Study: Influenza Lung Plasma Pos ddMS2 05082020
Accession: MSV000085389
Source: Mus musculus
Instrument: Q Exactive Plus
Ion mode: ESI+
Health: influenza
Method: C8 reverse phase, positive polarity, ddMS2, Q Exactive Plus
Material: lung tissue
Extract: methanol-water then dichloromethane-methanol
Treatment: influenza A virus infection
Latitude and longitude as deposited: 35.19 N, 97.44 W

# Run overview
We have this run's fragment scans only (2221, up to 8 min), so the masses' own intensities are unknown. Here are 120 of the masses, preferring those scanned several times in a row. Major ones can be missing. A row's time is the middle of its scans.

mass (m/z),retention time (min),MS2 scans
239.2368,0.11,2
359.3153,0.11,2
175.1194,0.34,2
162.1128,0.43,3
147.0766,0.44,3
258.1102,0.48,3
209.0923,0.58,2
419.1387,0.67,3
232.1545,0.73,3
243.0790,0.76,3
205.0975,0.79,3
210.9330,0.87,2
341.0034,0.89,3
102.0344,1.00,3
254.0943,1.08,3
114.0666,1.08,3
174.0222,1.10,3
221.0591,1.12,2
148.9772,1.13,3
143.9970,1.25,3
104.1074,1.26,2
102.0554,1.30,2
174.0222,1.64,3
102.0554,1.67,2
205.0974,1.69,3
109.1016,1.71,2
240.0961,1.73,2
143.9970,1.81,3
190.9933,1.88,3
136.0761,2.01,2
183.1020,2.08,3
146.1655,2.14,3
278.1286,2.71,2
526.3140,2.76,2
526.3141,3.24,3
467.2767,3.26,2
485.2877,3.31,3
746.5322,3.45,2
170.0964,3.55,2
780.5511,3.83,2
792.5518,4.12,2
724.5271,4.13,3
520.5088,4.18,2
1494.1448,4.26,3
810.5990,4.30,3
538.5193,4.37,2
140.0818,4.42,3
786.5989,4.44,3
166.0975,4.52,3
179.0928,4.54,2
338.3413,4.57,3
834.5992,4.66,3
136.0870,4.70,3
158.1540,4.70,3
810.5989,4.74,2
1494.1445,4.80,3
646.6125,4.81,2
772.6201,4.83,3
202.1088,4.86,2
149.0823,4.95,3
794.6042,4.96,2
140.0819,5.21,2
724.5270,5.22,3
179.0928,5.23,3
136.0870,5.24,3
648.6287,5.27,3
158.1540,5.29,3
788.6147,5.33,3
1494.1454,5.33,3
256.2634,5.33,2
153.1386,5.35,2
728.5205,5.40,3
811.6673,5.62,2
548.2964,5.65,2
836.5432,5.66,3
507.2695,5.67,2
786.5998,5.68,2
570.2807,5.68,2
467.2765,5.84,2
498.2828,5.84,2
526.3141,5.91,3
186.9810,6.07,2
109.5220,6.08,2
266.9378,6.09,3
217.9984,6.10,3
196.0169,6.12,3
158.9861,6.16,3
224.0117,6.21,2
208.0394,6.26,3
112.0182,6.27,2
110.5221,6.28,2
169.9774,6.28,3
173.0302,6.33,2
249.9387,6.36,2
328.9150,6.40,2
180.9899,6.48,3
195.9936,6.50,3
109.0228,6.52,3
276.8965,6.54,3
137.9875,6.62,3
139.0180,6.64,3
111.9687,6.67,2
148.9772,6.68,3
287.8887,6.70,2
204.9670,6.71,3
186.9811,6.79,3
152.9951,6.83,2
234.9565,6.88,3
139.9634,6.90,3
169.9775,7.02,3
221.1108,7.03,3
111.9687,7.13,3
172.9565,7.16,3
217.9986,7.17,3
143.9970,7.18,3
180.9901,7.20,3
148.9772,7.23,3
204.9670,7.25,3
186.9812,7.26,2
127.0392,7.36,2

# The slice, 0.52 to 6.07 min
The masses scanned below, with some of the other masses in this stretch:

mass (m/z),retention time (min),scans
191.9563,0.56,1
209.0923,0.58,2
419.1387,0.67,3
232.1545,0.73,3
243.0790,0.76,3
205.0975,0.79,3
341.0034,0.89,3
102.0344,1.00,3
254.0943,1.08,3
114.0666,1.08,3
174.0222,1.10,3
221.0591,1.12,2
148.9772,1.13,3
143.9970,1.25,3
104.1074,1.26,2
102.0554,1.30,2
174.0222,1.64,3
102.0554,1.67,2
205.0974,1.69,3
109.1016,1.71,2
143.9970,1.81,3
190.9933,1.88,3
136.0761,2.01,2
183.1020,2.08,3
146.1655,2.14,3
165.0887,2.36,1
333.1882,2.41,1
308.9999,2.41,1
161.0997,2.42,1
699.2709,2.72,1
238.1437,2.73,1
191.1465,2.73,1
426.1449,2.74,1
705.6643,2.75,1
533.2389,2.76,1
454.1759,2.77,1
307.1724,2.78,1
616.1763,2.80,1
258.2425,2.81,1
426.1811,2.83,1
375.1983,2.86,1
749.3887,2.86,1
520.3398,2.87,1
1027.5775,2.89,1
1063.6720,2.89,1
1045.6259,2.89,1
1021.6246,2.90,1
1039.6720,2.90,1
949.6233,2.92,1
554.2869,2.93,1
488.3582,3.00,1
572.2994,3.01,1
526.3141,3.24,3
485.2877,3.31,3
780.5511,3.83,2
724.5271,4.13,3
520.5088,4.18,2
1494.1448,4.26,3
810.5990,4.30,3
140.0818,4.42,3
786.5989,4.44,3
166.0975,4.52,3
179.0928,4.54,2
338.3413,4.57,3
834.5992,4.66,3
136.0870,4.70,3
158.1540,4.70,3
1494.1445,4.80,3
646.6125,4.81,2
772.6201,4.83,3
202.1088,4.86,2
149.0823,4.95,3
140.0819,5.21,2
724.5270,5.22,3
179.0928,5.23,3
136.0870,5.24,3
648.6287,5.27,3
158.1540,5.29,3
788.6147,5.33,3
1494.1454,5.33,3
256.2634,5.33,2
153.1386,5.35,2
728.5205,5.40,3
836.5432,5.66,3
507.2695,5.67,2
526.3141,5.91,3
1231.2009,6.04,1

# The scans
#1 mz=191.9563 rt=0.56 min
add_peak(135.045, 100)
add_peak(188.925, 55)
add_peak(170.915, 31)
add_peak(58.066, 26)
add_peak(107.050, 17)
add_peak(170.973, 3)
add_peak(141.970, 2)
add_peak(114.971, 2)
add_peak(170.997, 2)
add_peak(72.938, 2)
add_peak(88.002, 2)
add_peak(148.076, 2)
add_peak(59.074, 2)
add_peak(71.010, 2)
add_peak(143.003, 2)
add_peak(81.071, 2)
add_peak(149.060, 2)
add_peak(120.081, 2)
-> No confident match or formula.

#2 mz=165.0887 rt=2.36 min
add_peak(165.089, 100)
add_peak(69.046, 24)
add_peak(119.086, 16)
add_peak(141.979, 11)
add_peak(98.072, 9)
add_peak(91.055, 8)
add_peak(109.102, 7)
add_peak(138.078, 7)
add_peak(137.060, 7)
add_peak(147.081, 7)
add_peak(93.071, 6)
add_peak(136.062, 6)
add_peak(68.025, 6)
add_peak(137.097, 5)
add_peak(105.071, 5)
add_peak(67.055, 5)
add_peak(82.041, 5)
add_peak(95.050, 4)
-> Best ion formula, uncertain: C6H9N6+. This spectrum alone may not be enough to confirm it.

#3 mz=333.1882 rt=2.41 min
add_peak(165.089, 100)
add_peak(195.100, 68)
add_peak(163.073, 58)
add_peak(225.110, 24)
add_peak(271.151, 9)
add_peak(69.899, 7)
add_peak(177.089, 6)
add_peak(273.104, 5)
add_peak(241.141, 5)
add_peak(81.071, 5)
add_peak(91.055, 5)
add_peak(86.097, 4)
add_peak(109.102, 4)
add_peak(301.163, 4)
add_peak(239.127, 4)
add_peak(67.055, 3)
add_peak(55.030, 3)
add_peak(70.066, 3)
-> Likely formula C12H24N6O5 ([M+H]+, ion C12H25N6O5+).
Fragment ions: m/z 81.071 C6H9+ | m/z 86.097 C5H12N+ | m/z 91.055 C7H7+ | m/z 109.102 C8H13+ | m/z 177.089 C7H9N6+ | m/z 195.100 C6H15N2O5+
Structure candidates for C12H24N6O5 [M+H]+, most likely first: COCN(COC)c1nc(NCO)nc(N(COC)COC)n1: 0.18 | COCNc1nc(N(CO)COC)nc(N(COC)COC)n1: 0.16 | COCN(C)c1nc(N(CO)COC)nc(N(CO)COC)n1: 0.06 | other: 0.60

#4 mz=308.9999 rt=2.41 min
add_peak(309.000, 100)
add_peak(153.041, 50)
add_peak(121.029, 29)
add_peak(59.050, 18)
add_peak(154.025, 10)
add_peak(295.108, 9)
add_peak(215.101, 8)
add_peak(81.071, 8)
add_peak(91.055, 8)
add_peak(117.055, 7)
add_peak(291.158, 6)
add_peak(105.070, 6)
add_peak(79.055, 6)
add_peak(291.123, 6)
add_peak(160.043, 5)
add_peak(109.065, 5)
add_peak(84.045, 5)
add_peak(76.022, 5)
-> Small ions: 117.055 C5H9O3+, 105.070 C8H9+, 91.055 C7H7+, 84.045 C4H6NO+, 81.071 C6H9+, 79.055 C6H7+, 59.050 C3H7O+. Commonly read as 91.055 (benzyl or tropylium), though other structures fit.

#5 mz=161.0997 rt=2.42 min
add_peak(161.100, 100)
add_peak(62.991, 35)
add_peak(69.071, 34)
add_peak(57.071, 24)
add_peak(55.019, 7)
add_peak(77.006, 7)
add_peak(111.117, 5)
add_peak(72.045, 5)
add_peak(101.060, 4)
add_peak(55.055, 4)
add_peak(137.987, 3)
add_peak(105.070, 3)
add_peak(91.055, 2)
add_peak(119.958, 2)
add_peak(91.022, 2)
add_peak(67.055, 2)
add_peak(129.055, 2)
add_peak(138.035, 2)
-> Tentatively 1-sulfinyloctane, CCCCCCCC=S=O (C8H16OS, [M+H]+).
Fragment ions: m/z 55.019 C3H3O+ | m/z 55.055 C4H7+ | m/z 57.071 C4H9+ | m/z 62.991 CH3OS+ (C7H14 lost) | m/z 67.055 C5H7+ | m/z 69.071 C5H9+ (C3H8OS lost) | m/z 77.006 C2H5OS+ (C6H12 lost) | m/z 91.022 C3H7OS+ (C5H10 lost) | m/z 111.117 C8H15+ (H2OS lost) | m/z 161.100 C8H17OS+ precursor
Structure candidates for C8H16OS [M+H]+, most likely first: 1-sulfinyloctane, CCCCCCCC=S=O: 0.54 | other: 0.46

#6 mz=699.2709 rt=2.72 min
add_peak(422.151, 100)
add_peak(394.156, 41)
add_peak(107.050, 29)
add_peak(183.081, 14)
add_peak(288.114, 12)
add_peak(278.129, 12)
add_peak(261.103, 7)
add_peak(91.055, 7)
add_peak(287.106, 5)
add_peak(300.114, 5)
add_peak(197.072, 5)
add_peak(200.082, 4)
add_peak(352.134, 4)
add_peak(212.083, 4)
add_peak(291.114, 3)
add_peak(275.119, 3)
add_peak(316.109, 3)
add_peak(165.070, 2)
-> Small ions: 107.050 C7H7O+, 91.055 C7H7+.

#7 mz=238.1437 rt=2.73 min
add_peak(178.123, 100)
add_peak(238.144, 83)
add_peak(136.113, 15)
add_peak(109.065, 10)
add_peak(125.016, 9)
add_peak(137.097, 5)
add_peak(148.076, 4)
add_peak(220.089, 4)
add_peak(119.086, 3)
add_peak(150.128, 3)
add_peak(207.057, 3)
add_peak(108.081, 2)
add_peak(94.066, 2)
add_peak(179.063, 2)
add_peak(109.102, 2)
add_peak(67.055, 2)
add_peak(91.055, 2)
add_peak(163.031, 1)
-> Likely formula C13H19NO3 ([M+H]+, ion C13H20NO3+). Class: Azoles.
Fragment ions: m/z 109.065 C7H9O+ | m/z 136.113 C9H14N+ | m/z 137.097 C9H13O+ | m/z 178.123 C11H16NO+ (C2H4O2 lost) | m/z 238.144 C13H20NO3+ precursor

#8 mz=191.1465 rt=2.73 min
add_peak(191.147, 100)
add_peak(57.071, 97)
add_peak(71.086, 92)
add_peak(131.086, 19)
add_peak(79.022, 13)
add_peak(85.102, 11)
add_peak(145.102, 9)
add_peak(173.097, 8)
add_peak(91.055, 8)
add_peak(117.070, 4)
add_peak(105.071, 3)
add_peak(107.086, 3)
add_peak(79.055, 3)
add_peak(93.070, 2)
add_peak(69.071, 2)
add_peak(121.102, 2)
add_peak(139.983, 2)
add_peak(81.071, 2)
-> Likely formula C10H22OS ([M+H]+, ion C10H23OS+).
Fragment ions: m/z 57.071 C4H9+ | m/z 71.086 C5H11+ | m/z 79.022 C2H7OS+ | m/z 85.102 C6H13+ | m/z 191.147 C10H23OS+ precursor

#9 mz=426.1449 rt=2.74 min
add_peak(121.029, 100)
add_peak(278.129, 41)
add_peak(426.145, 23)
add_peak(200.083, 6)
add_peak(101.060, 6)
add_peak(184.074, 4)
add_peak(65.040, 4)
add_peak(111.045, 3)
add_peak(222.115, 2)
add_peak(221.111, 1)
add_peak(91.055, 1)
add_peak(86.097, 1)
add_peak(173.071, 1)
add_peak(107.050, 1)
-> Likely formula C25H19N3O4 ([M+H]+, ion C25H20N3O4+).
Fragment ions: m/z 101.060 C5H9O2+ | m/z 121.029 C7H5O2+ | m/z 200.083 C11H10N3O+ | m/z 278.129 C17H16N3O+ | m/z 426.145 C25H20N3O4+ precursor
Structure candidates for C25H19N3O4 [M+H]+, most likely first: O=C(Nc1ncc(-c2ccc(O)cc2)nc1Cc1ccccc1)C(=O)c1ccc(O)cc1 (in silico): 0.20 | other: 0.80

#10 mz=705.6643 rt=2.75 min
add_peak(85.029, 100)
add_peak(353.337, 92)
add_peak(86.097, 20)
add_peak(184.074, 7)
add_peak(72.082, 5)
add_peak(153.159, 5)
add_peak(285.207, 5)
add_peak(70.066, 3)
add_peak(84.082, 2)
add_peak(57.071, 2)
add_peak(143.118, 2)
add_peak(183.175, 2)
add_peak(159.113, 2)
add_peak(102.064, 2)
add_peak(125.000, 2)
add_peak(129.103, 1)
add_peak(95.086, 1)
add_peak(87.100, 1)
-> Possibly a dimer of the ion at 353.337. Small ions: 86.097 C5H12N+, 85.029 C4H5O2+, 72.082 C4H10N+.

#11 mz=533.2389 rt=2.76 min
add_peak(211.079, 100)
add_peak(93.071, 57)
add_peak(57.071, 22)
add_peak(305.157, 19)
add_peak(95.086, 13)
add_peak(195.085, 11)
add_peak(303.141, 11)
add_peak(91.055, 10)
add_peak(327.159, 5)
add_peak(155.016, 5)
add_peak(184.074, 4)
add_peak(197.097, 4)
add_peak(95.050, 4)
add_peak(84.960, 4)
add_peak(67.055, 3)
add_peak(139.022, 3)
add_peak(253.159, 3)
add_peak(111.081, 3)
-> Small ions: 95.086 C7H11+, 93.071 C7H9+, 91.055 C7H7+, 57.071 C4H9+.

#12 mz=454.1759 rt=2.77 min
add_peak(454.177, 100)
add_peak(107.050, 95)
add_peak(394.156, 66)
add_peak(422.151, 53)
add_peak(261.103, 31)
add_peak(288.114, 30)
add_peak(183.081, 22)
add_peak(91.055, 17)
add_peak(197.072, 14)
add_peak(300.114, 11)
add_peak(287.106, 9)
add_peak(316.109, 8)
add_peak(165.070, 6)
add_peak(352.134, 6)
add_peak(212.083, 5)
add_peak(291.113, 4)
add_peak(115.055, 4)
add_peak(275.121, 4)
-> Likely formula C27H23N3O4 ([M+H]+, ion C27H24N3O4+).
Fragment ions: m/z 91.055 C7H7+ | m/z 107.050 C7H7O+ | m/z 165.070 C13H9+ | m/z 183.081 C13H11O+ | m/z 197.072 C12H9N2O+ | m/z 212.083 C12H10N3O+ | m/z 261.103 C17H13N2O+ | m/z 288.114 C18H14N3O+ | m/z 300.114 C19H14N3O+ | m/z 316.109 C19H14N3O2+ | m/z 352.134 C24H18NO2+ | m/z 394.156 C25H20N3O2+ (C2H4O2 lost) | m/z 422.151 C26H20N3O3+ (CH4O lost) | m/z 454.177 C27H24N3O4+ precursor
Structure candidates for C27H23N3O4 [M+H]+, most likely first: COC1(Cc2ccc(O)cc2)N=C2C(Cc3ccccc3)=NC(c3ccc(O)cc3)=CN2C1=O (in silico): 0.20 | other: 0.80

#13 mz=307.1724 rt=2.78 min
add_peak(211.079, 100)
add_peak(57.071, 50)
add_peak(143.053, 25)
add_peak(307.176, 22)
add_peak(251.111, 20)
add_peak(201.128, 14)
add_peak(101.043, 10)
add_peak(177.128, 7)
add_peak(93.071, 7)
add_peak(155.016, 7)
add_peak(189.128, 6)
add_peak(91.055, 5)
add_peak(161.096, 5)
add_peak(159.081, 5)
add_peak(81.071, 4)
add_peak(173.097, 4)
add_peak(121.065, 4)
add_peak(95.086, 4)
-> Best ion formula, uncertain: C18H27O2S+.
Fragment ions: m/z 57.071 C4H9+ | m/z 91.055 C7H7+ | m/z 93.071 C7H9+ | m/z 101.043 C5H9S+ | m/z 143.053 C7H11OS+ | m/z 155.016 C7H7O2S+ | m/z 159.081 C11H11O+ | m/z 161.096 C11H13O+ | m/z 177.128 C12H17O+ | m/z 189.128 C13H17O+ | m/z 201.128 C14H17O+ | m/z 211.079 C11H15O2S+ (C7H12 lost) | m/z 251.111 C14H19O2S+ (C4H8 lost) | m/z 307.176 C18H27O2S+ precursor

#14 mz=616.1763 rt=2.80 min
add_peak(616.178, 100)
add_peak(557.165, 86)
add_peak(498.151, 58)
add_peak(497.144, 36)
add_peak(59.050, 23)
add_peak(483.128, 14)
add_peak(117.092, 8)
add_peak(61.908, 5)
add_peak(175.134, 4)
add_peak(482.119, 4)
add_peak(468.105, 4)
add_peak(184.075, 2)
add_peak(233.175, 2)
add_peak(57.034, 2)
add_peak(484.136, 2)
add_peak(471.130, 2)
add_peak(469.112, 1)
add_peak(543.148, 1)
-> Small ions: 117.092 C6H13O2+, 59.050 C3H7O+.

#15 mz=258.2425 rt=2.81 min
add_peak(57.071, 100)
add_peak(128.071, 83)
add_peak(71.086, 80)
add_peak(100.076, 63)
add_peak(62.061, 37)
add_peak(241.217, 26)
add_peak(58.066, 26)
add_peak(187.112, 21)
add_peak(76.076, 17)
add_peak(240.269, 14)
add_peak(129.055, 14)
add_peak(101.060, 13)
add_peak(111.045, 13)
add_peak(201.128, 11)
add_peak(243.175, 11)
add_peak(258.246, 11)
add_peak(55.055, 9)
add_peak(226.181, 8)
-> [M+H]+ of C15H31NO2; a weak lead is NAE 13:0, CCCCCCCCCCCCC(=O)NCCO or something close to it.
Fragment ions: m/z 55.055 C4H7+ | m/z 57.071 C4H9+ | m/z 58.066 C3H8N+ | m/z 62.061 C2H8NO+ | m/z 71.086 C5H11+ | m/z 76.076 C3H10NO+ | m/z 100.076 C5H10NO+ | m/z 101.060 C5H9O2+ | m/z 241.217 C15H29O2+ (NH3 lost) | m/z 258.246 C15H32NO2+ precursor

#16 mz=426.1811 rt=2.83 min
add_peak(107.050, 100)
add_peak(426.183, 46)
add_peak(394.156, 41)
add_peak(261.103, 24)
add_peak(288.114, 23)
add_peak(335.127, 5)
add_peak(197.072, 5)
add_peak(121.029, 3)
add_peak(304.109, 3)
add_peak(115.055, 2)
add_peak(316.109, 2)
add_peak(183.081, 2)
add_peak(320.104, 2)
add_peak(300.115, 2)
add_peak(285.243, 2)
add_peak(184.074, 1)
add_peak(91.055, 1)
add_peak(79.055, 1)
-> Best ion formula, uncertain: C26H24N3O3+.
Fragment ions: m/z 107.050 C7H7O+ | m/z 197.072 C12H9N2O+ | m/z 261.103 C17H13N2O+ | m/z 288.114 C18H14N3O+ | m/z 394.156 C25H20N3O2+ (CH4O lost) | m/z 426.183 C26H24N3O3+ precursor
Structure candidates for C26H23N3O3 [M+H]+, most likely first: COC1(Cc2ccc(O)cc2)N=C2C=NC(c3ccccc3)=CN2C1c1ccc(O)cc1 (in silico): 0.16 | other: 0.84

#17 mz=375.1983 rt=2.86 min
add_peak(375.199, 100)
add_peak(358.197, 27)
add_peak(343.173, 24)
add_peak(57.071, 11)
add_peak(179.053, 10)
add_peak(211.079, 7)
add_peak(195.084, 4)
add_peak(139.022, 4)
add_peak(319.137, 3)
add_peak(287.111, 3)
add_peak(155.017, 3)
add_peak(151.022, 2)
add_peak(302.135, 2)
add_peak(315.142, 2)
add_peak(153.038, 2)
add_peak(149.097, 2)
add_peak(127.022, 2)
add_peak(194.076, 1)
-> Probably not a sample metabolite as such: iron adduct ion, FeC18H38NOCl+.

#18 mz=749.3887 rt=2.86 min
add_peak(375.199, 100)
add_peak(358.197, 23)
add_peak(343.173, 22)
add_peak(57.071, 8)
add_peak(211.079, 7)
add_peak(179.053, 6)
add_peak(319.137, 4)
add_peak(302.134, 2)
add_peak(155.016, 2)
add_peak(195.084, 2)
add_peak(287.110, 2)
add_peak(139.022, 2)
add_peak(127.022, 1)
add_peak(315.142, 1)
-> Possibly a dimer of the ion at 375.199. Small ions: 57.071 C4H9+. Formula candidates: C35H61N2O13S+, score 0.12.

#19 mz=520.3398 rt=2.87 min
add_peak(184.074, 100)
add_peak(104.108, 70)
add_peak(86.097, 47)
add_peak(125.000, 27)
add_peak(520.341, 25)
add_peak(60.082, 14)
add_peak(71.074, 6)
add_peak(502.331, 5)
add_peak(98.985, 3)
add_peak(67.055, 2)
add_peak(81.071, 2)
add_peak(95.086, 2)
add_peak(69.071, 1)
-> [M+H]+ of LPC 18:2, C26H50NO7P (rule-based lipid annotation).
Fragment ions: m/z 60.082 C3H10N+ | m/z 86.097 C5H12N+ | m/z 104.108 C5H14NO+ | m/z 125.000 C2H6O4P+ | m/z 184.074 C5H15NO4P+ | m/z 502.331 C26H49NO6P+ (H2O lost) | m/z 520.341 C26H51NO7P+ precursor

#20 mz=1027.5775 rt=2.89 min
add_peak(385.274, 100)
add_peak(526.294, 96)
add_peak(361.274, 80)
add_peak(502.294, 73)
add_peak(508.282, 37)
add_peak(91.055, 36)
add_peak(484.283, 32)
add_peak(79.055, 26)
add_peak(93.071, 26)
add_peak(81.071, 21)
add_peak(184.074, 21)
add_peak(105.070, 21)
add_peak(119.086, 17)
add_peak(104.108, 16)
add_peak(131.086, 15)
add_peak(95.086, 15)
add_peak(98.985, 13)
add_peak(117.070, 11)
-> Small ions: 131.086 C10H11+, 119.086 C9H11+, 117.070 C9H9+, 105.070 C8H9+, 104.108 C5H14NO+, 95.086 C7H11+, 93.071 C7H9+, 91.055 C7H7+, 81.071 C6H9+, 79.055 C6H7+. Commonly read as 104.108 (choline), 91.055 (benzyl or tropylium), though other structures fit.

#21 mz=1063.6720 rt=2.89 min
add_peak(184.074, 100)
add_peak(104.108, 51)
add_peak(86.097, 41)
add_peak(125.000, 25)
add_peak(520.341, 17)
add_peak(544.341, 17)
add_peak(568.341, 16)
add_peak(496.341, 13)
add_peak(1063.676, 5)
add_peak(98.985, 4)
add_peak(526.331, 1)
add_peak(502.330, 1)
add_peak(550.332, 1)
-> Small ions: 104.108 C5H14NO+, 86.097 C5H12N+. Commonly read as 104.108 (choline), though other structures fit.

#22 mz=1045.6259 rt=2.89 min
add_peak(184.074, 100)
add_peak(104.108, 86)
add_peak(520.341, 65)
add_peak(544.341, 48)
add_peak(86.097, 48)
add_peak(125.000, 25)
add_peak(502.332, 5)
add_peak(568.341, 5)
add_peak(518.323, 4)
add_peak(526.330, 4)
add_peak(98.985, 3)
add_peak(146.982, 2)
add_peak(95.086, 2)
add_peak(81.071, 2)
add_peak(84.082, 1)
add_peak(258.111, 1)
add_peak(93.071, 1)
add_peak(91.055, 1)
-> Small ions: 104.108 C5H14NO+, 86.097 C5H12N+. Commonly read as 104.108 (choline), though other structures fit.

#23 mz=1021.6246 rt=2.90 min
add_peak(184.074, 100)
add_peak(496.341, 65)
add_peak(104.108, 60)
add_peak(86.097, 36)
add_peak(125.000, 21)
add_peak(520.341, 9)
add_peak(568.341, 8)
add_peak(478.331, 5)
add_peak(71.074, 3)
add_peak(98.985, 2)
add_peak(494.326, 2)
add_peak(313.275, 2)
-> Small ions: 104.108 C5H14NO+, 86.097 C5H12N+. Commonly read as 104.108 (choline), though other structures fit.

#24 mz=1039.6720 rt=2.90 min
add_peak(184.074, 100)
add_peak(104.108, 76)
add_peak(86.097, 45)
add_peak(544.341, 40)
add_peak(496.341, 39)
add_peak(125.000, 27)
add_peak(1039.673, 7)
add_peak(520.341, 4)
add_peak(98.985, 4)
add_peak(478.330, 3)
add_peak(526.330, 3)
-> Comes out with scan 19, and the two masses fit one molecule, C26H50NO7P, as [M+H]+ there and [2M+H]+ here. That would make the ion C52H101N2O14P2+.
Fragment ions: m/z 86.097 C5H12N+ | m/z 104.108 C5H14NO+ | m/z 125.000 C2H6O4P+ | m/z 184.074 C5H15NO4P+ | m/z 1039.673 C52H101N2O14P2+ precursor

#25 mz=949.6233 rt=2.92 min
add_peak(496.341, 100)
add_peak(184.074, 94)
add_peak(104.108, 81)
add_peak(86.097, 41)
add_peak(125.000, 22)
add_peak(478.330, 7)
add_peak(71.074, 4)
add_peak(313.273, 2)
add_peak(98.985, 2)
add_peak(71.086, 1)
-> Small ions: 104.108 C5H14NO+, 86.097 C5H12N+. Commonly read as 104.108 (choline), though other structures fit.

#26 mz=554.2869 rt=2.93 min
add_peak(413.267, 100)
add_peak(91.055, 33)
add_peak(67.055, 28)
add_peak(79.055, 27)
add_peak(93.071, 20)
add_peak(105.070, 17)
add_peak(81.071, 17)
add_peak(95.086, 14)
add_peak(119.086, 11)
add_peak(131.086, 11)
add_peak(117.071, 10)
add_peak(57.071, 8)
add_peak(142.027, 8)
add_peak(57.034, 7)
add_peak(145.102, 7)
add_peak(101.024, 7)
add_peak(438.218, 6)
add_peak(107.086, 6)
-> Best ion formula, uncertain: C28H45NO8P+. Another ion of the same compound would help confirm this.
Fragment ions: m/z 57.034 C3H5O+ | m/z 57.071 C4H9+ | m/z 67.055 C5H7+ | m/z 79.055 C6H7+ | m/z 81.071 C6H9+ | m/z 91.055 C7H7+ | m/z 93.071 C7H9+ | m/z 95.086 C7H11+ | m/z 101.024 C4H5O3+ | m/z 105.070 C8H9+ | m/z 107.086 C8H11+ | m/z 117.071 C9H9+ | m/z 119.086 C9H11+ | m/z 131.086 C10H11+ | m/z 142.027 C2H9NO4P+ | m/z 145.102 C11H13+

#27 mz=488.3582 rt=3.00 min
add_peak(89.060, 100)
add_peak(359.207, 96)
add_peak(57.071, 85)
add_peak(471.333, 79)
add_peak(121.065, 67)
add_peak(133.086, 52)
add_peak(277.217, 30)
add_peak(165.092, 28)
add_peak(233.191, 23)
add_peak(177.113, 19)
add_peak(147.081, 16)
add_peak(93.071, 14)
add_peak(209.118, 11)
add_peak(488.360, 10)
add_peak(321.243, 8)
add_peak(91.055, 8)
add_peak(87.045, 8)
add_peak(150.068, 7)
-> Likely CC(C)(C)CC(C)(C)c1ccc(OCCOCCOCCOCCOCCOCCO)cc1 (C26H46O7, [M+NH4]+). Class: Benzene and substituted derivatives.
Fragment ions: m/z 57.071 C4H9+ from *C(C)(C)C | m/z 87.045 C4H7O2+ | m/z 91.055 C7H7+ | m/z 93.071 C7H9+ | m/z 121.065 C8H9O+ | m/z 147.081 C10H11O+ | m/z 165.092 C10H13O2+ | m/z 209.118 C12H17O3+ | m/z 233.191 C16H25O+ from *CCOc1ccc(C(C)(C)CC(C)(C)C)cc1 | m/z 359.207 C18H31O7+ from *c1ccc(OCCOCCOCCOCCOCCOCCO)cc1 | m/z 471.333 C26H47O7+ (NH3 lost) | m/z 488.360 C26H50NO7+ precursor
Structure candidates for C26H46O7 [M+NH4]+, most likely first: CC(C)(C)CC(C)(C)c1ccc(OCCOCCOCCOCCOCCOCCO)cc1: 0.78 | other: 0.22

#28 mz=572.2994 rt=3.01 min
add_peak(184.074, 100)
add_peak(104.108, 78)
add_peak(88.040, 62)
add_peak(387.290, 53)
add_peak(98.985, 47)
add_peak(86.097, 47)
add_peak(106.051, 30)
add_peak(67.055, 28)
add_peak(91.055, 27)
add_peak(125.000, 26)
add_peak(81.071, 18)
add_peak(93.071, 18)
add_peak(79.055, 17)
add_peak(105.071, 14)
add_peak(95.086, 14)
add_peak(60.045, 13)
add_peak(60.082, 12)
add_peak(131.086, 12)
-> A weak lead: LPS 22:5, C28H46NO9P, [M+H]+.
Fragment ions: m/z 60.045 C2H6NO+ | m/z 60.082 C3H10N+ | m/z 67.055 C5H7+ | m/z 79.055 C6H7+ | m/z 81.071 C6H9+ | m/z 86.097 C5H12N+ | m/z 88.040 C3H6NO2+ | m/z 91.055 C7H7+ | m/z 93.071 C7H9+ | m/z 95.086 C7H11+ | m/z 98.985 H4O4P+ | m/z 104.108 C5H14NO+ | m/z 105.071 C8H9+ | m/z 106.051 C3H8NO3+ | m/z 125.000 C2H6O4P+ | m/z 131.086 C10H11+ | m/z 184.074 C5H15NO4P+ | m/z 387.290 C25H39O3+

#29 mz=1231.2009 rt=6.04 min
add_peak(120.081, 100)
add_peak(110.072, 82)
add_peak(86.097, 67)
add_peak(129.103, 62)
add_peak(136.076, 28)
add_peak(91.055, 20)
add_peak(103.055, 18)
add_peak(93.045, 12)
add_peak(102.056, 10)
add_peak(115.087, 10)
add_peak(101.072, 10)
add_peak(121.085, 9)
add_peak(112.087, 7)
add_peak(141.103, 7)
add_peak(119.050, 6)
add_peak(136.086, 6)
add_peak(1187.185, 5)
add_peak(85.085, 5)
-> Small ions: 120.081 C8H10N+, 115.087 C5H11N2O+, 112.087 C5H10N3+, 110.072 C5H8N3+, 103.055 C8H7+, 102.056 C4H8NO2+, 101.072 C4H9N2O+, 93.045 C5H5N2+, 91.055 C7H7+, 86.097 C5H12N+. Commonly read as 120.081 (phenylalanine immonium), 110.072 (histidine immonium), 91.055 (benzyl or tropylium), though other structures fit.

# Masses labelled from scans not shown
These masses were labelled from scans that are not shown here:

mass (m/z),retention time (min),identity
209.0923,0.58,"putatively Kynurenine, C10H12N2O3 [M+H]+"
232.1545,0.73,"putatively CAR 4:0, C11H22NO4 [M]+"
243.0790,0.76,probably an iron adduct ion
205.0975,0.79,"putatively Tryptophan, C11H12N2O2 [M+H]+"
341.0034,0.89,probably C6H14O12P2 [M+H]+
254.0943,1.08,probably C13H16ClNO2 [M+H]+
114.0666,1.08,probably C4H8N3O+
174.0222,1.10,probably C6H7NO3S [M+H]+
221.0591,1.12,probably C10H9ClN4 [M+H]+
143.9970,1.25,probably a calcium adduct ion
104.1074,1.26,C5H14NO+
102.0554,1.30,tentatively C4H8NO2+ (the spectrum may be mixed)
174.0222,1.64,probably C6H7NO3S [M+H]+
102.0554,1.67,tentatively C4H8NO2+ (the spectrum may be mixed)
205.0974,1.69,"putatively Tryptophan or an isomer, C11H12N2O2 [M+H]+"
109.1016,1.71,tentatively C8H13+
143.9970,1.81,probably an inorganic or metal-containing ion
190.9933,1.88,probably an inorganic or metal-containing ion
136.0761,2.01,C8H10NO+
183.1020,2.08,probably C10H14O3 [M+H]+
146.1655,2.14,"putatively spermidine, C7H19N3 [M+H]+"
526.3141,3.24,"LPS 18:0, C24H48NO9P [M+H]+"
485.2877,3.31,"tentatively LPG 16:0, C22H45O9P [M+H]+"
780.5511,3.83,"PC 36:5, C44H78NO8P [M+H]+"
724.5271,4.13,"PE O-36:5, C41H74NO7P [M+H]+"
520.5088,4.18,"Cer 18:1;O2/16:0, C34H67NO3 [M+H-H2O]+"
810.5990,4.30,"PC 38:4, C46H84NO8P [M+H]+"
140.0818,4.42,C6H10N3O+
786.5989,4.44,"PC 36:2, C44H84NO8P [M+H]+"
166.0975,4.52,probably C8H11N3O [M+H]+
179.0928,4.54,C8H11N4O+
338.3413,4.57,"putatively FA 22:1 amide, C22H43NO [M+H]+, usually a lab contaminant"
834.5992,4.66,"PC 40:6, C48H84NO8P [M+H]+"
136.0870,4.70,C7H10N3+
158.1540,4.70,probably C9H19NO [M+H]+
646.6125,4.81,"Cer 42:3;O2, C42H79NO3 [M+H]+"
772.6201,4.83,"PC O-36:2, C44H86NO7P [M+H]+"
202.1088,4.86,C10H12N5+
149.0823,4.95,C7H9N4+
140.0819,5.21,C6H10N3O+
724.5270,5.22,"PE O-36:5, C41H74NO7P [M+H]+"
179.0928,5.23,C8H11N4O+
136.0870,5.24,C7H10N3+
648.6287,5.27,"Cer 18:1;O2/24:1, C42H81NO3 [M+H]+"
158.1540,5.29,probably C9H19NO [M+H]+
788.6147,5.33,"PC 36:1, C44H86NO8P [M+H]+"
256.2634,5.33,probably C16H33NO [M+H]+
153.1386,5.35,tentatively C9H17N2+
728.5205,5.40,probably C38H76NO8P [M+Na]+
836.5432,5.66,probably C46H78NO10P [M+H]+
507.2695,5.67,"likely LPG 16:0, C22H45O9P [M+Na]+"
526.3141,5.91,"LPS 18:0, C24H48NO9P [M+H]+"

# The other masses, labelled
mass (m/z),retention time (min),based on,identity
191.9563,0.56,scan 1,unassigned
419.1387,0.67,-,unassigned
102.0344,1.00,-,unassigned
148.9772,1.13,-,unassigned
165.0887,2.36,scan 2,tentatively C6H9N6+
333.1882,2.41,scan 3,probably C12H24N6O5 [M+H]+
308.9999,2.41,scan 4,unassigned
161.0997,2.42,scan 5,"tentatively 1-sulfinyloctane, C8H16OS [M+H]+"
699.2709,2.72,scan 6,unassigned
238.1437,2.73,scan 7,probably C13H19NO3 [M+H]+
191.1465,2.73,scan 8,probably C10H22OS [M+H]+
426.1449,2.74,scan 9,probably C25H19N3O4 [M+H]+
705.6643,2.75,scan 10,unassigned
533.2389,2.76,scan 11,unassigned
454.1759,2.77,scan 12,probably C27H23N3O4 [M+H]+
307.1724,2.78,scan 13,tentatively C18H27O2S+
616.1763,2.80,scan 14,unassigned
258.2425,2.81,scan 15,"tentatively NAE 13:0 or an isomer, C15H31NO2 [M+H]+"
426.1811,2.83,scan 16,tentatively C26H24N3O3+
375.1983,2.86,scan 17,probably an iron adduct ion
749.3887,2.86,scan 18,unassigned
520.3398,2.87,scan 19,"LPC 18:2, C26H50NO7P [M+H]+"
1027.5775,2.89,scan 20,unassigned
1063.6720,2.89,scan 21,unassigned
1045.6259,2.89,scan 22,unassigned
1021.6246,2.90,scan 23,unassigned
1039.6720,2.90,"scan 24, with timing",probably [2M+H]+ of the molecule that gives 520.3398 (LPC 18:2)
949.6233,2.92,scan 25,unassigned
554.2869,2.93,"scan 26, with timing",probably [M+H-H2O]+ of the molecule that gives 572.2994 (tentatively LPS 22:5)
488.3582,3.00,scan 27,"likely CC(C)(C)CC(C)(C)c1ccc(OCCOCCOCCOCCOCCOCCO)cc1, C26H46O7 [M+NH4]+, usually a lab contaminant"
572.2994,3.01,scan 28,"tentatively LPS 22:5, C28H46NO9P [M+H]+"
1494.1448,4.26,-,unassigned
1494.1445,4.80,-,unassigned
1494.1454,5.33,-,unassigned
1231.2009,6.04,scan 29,unassigned

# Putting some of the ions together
- At 2.87 min, 2 masses probably come from one molecule, LPC 18:2 (C26H50NO7P): 520.3398 [M+H]+ and 1039.6720 [2M+H]+.
- At 3.01 min, 2 masses probably come from one molecule, tentatively LPS 22:5 (C28H46NO9P): 572.2994 [M+H]+ and 554.2869 [M+H-H2O]+.